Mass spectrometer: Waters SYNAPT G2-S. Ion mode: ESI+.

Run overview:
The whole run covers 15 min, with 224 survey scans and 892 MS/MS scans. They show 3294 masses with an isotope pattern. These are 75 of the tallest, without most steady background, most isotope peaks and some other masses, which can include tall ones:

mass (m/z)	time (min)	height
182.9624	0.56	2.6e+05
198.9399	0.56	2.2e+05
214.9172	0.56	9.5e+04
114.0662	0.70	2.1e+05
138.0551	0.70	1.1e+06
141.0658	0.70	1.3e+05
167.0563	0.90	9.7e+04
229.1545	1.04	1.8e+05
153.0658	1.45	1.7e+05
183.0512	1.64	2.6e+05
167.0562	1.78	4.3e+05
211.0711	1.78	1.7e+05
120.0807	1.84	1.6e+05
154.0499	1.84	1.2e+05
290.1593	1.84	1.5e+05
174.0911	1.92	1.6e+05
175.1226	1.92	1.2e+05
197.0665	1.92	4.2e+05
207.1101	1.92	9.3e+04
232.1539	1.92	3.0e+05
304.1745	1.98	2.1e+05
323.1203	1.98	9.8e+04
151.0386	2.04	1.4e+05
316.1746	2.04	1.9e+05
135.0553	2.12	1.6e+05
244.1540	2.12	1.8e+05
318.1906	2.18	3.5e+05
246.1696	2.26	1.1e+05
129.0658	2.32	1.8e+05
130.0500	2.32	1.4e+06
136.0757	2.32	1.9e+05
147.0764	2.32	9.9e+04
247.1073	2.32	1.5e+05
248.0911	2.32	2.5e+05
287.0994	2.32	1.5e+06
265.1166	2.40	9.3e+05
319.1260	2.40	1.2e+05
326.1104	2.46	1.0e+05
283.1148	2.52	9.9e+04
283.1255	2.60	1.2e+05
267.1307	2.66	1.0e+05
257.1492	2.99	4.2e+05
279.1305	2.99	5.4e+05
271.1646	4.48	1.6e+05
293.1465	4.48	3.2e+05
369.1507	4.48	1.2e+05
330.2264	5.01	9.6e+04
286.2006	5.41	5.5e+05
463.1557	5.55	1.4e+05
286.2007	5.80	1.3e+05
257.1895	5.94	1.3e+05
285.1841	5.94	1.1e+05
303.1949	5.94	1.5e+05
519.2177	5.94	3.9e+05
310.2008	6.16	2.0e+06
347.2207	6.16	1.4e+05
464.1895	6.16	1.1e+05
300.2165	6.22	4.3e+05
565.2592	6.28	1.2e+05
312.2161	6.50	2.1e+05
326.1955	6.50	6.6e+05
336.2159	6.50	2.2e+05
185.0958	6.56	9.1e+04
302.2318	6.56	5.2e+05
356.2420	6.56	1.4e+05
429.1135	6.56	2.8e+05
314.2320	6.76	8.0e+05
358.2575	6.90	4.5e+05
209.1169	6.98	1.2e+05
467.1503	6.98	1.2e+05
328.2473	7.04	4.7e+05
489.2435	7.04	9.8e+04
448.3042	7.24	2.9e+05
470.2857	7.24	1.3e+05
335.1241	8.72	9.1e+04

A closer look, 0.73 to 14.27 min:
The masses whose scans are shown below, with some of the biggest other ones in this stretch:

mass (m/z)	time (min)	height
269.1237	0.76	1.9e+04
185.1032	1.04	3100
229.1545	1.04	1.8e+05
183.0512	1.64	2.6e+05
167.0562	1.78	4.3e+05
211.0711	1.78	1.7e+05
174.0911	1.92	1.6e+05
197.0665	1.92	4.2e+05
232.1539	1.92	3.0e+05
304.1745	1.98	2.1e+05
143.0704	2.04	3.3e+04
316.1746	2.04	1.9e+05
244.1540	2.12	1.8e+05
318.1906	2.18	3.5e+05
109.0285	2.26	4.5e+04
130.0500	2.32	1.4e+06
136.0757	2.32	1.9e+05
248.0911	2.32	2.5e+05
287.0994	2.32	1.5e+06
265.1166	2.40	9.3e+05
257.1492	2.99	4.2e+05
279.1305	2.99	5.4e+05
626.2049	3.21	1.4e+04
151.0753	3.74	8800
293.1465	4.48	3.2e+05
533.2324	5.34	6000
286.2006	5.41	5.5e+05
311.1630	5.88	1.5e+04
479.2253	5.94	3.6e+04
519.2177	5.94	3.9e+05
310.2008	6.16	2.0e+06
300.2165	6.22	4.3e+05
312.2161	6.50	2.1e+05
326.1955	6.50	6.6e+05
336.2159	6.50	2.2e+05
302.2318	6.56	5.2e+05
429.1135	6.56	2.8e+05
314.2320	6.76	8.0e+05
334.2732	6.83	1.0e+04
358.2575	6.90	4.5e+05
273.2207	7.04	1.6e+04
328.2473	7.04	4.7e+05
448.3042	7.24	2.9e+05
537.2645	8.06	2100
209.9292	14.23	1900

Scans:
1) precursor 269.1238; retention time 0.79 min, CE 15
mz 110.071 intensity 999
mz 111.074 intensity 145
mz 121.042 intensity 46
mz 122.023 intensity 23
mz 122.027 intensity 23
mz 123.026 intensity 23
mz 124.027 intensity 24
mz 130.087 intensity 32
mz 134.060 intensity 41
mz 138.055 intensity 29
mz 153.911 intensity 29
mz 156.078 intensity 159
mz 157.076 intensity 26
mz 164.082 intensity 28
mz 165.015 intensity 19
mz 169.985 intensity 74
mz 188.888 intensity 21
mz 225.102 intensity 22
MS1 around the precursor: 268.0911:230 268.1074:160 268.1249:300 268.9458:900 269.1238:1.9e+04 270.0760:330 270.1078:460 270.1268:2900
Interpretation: Ion C11H17N4O4+, likely [M+H]+ of C11H16N4O4; structure open. Class: Carboxylic acids and derivatives.
Peaks:
134.060: C8H8NO+
110.071: C5H8N3+
Ranked candidates for C11H16N4O4 [M+H]+:
N-Acetyl-L-carnosine, CC(=O)NCCC(=O)NC(Cc1cnc[nH]1)C(=O)O: 0.38
Histidylhydroxyproline, NC(Cc1c[nH]cn1)C(=O)N1CC(O)CC1C(=O)O: 0.06
Hydroxyprolyl-Histidine, O=C(O)C(Cc1cnc[nH]1)NC(=O)C1CC(O)CN1: 0.04
not listed: 0.52

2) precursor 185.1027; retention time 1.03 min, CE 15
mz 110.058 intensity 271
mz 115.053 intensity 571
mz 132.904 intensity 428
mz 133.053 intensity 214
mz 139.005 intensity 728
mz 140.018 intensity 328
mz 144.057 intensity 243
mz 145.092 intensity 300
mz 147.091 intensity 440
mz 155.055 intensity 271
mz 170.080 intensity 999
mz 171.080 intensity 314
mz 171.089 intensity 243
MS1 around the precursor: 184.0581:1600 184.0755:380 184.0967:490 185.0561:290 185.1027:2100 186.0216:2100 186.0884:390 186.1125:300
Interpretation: Ion formula probably C7H13N4O2+. This spectrum alone may not be enough to confirm it. Some main peaks are unassigned, so the spectrum may be mixed. The spectrum may be mixed.

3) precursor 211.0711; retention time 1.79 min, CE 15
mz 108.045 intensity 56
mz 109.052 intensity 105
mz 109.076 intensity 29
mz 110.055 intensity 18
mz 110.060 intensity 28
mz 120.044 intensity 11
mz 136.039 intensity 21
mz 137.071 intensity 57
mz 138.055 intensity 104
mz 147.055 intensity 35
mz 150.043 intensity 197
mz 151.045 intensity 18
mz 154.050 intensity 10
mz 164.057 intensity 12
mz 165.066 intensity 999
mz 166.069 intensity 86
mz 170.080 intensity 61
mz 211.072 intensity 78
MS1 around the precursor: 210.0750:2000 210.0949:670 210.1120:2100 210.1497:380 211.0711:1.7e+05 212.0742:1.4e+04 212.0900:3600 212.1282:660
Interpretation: Ion C9H11N2O4+, likely [M+H]+ of C9H10N2O4; structure open. Class: Carboxylic acids and derivatives.
Peaks:
211.072: C9H11N2O4+ (precursor)
165.066: C8H9N2O2+ loss of CH2O2
138.055: C7H8NO2+ loss of C2H3NO2
137.071: C7H9N2O+ loss of C2H2O3
108.045: C6H6NO+
Ranked candidates for C9H10N2O4 [M+H]+:
2-[(1-methyl-6-oxopyridine-3-carbonyl)amino]acetic acid, Cn1cc(C(=O)NCC(=O)O)ccc1=O: 0.12
not listed: 0.88

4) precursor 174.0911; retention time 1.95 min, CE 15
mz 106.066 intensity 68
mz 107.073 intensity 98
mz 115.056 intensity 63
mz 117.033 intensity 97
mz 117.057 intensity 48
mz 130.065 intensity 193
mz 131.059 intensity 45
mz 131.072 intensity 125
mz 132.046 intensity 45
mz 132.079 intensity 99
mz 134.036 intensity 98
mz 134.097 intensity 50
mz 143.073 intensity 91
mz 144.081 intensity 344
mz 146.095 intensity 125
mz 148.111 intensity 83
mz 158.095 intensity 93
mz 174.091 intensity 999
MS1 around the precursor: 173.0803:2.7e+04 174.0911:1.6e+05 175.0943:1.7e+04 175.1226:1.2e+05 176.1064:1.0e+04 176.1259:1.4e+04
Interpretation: The ion is C11H12NO+.
Peaks:
174.091: C11H12NO+ (precursor)
146.095: C10H12N+ loss of CO
144.081: C10H10N+ loss of CH2O
132.046: C8H6NO+ loss of C3H6
130.065: C9H8N+ loss of C2H4O
117.033: C8H5O+ loss of C3H7N
115.056: C9H7+ loss of C2H5NO
106.066: C7H8N+ loss of C4H4O
Ranked candidates for C11H11NO [M+H]+:
Pyroquilon, O=C1CCc2cccc3c2N1CC3: 0.14
not listed: 0.86

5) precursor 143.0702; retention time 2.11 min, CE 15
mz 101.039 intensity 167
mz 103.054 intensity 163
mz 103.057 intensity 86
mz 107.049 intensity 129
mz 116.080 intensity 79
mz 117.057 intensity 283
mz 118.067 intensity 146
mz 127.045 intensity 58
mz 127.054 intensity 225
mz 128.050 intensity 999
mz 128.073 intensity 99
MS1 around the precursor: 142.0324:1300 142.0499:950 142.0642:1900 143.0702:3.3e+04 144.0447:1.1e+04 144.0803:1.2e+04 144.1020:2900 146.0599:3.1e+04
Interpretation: Ion formula probably C7H11O3+. Some main peaks are unassigned, so the spectrum may be mixed.

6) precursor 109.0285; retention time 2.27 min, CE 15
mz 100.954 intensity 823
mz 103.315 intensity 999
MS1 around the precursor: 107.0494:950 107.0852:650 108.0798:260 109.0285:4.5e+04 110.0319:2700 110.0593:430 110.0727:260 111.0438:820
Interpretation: Ion formula probably C6H5O2+. May be an in-source fragment. Some main peaks are unassigned, so the spectrum may be mixed.

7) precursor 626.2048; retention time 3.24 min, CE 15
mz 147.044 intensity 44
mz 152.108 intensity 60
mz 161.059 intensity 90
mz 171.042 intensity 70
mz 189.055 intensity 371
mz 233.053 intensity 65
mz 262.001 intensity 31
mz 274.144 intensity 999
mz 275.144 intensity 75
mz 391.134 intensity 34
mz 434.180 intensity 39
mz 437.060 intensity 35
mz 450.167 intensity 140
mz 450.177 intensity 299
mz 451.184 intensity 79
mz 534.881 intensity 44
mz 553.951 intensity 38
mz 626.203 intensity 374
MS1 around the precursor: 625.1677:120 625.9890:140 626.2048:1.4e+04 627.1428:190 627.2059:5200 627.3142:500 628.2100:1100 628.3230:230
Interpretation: Ion C28H36NO15+, likely [M+H]+ of C28H35NO15; structure open.
Peaks:
626.203: C28H36NO15+ (precursor)
450.177: C22H28NO9+
274.144: C16H20NO3+
189.055: C11H9O3+
161.059: C10H9O2+
152.108: C9H14NO+
147.044: C9H7O2+

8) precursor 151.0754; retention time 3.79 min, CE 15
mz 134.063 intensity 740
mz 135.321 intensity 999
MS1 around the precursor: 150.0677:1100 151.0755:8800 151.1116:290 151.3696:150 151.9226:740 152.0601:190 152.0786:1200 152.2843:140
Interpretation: The ion is C9H11O2+. This scan alone may not settle the call. Some main peaks are unassigned, so the spectrum may be mixed.

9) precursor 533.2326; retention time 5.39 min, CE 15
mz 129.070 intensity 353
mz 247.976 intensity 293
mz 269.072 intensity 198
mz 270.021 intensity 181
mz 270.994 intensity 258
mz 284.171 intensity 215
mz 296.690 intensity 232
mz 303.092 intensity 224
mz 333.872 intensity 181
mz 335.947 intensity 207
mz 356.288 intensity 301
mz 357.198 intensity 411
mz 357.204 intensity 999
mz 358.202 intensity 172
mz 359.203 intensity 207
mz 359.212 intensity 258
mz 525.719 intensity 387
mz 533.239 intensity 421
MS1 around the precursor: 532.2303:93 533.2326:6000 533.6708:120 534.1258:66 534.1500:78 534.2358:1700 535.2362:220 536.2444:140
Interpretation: Losses from the precursor: C6H8O6 to 357.204. Small ions: 129.070 C10H9+.

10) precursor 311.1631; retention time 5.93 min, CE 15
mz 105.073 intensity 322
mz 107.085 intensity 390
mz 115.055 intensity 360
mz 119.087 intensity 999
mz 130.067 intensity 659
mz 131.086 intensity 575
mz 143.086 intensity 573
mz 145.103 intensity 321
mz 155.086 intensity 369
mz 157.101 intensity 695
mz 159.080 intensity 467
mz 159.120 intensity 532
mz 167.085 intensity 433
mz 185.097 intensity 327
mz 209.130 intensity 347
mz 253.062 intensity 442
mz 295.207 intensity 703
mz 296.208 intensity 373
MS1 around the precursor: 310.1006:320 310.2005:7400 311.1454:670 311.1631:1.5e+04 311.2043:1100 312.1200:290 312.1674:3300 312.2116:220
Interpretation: Ion formula probably C20H23O3+. This scan alone may not settle the call.
Peaks:
185.097: C13H13O+
167.085: C13H11+
159.080: C11H11O+
157.101: C12H13+
155.086: C12H11+
145.103: C11H13+
143.086: C11H11+
131.086: C10H11+
119.087: C9H11+
115.055: C9H7+
107.085: C8H11+
Ranked candidates:
Nafenopin, CC(C)(Oc1ccc(C2CCCc3ccccc32)cc1)C(=O)O as [M+H]+: 0.23
COc1cc(CCC(O)CC(=O)CCc2ccccc2)ccc1O as [M+H-H2O]+: 0.03
not listed: 0.74

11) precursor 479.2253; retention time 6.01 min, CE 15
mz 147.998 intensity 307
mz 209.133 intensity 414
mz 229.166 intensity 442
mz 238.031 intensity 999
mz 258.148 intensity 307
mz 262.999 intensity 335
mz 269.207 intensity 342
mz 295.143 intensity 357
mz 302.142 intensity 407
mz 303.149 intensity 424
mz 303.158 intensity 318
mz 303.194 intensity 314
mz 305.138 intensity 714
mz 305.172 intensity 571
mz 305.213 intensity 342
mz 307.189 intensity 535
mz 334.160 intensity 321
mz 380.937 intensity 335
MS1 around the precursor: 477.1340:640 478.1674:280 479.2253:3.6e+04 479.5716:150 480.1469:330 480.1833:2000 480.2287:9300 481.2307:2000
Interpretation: Losses from the precursor: C6H8O6 to 303.194.

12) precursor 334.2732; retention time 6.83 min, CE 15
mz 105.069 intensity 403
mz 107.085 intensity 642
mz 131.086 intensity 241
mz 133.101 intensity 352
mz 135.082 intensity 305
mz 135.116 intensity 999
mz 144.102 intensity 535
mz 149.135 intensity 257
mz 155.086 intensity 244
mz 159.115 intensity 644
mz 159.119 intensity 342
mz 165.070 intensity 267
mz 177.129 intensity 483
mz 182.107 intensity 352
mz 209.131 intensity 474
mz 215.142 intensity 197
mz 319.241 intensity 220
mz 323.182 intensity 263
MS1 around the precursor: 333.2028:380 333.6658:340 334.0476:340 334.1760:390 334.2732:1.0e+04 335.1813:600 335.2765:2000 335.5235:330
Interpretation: Ion formula probably C21H36NO2+. Some main peaks are unassigned, so the spectrum may be mixed.

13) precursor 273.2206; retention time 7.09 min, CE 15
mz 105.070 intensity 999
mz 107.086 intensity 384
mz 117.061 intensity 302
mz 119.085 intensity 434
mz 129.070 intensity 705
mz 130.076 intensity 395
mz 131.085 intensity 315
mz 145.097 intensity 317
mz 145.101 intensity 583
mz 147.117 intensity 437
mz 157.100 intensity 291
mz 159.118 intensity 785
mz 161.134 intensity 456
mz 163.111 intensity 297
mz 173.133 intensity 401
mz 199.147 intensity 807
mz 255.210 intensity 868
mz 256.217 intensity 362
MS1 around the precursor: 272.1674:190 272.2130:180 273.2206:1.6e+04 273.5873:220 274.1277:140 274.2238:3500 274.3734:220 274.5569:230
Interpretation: The ion is C19H29O+.
Peaks:
255.210: C19H27+ loss of H2O
199.147: C15H19+ loss of C4H10O
173.133: C13H17+
163.111: C11H15O+
159.118: C12H15+
157.100: C12H13+
147.117: C11H15+
145.101: C11H13+
131.085: C10H11+
129.070: C10H9+
119.085: C9H11+
107.086: C8H11+
105.070: C8H9+

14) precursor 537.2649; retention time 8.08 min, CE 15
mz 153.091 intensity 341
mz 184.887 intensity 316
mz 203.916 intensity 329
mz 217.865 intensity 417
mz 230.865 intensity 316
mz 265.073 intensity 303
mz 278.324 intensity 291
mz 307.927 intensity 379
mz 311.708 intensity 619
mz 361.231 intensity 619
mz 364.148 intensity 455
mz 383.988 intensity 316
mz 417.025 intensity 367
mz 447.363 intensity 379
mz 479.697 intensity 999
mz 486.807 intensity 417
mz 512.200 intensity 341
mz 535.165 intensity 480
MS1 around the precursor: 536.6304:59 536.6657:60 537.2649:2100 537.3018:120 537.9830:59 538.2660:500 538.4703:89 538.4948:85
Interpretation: Losses from the precursor: C6H8O6 to 361.231.

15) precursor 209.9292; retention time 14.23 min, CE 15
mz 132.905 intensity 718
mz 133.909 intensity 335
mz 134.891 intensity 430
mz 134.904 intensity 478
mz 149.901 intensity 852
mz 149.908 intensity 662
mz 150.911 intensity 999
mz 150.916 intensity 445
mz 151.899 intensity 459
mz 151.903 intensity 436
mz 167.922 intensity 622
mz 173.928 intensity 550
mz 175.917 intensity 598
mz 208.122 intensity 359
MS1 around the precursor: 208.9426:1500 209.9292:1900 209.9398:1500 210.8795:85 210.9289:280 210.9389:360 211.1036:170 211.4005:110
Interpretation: Reads as inorganic or metal-containing ion. This scan alone may not settle the call. The spectrum may be mixed.

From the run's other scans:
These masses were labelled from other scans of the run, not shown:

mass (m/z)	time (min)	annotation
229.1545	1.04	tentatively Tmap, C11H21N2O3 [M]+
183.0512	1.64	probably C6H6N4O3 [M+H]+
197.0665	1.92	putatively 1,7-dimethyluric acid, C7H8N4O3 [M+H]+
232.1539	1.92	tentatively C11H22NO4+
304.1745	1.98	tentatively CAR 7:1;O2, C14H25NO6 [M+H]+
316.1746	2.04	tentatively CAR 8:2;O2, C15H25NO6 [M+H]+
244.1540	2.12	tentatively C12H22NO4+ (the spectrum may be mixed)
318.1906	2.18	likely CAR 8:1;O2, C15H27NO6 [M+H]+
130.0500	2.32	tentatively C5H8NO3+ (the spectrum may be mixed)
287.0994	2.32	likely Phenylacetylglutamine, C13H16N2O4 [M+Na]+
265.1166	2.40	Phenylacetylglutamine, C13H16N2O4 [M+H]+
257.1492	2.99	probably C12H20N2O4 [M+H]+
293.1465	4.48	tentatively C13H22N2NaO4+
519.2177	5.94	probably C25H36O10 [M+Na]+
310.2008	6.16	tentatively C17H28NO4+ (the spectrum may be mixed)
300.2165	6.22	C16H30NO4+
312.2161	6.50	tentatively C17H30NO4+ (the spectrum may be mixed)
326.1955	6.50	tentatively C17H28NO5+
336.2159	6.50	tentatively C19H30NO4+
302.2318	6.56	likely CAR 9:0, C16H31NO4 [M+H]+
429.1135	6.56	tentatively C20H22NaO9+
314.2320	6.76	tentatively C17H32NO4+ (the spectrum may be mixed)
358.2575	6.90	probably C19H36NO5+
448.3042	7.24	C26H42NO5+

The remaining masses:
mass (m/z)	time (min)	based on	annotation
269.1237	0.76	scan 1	probably C11H16N4O4 [M+H]+
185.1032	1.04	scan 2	tentatively C7H13N4O2+ (the spectrum may be mixed)
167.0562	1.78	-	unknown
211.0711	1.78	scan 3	probably C9H10N2O4 [M+H]+
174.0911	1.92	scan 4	C11H12NO+
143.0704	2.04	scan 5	tentatively C7H11O3+ (the spectrum may be mixed)
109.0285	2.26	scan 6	tentatively C6H5O2+ (the spectrum may be mixed)
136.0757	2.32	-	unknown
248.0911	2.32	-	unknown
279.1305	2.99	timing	probably [M+Na]+ of the molecule that gives 257.1492 (C12H20N2O4)
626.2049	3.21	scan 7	probably C28H35NO15 [M+H]+
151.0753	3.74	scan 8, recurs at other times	probably C9H11O2+ (the spectrum may be mixed) (perhaps background, or a peak's tail)
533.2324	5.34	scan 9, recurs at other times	unknown (perhaps background, or a peak's tail)
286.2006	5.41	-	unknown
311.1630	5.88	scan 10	tentatively C20H23O3+
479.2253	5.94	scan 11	unknown
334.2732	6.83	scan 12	tentatively C21H36NO2+ (the spectrum may be mixed)
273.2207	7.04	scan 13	C19H29O+
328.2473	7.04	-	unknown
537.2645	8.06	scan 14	unknown
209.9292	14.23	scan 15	probably an inorganic or metal-containing ion

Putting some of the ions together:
- At 2.99 min, 2 masses probably come from one molecule, C12H20N2O4: 257.1492 [M+H]+ and 279.1305 [M+Na]+.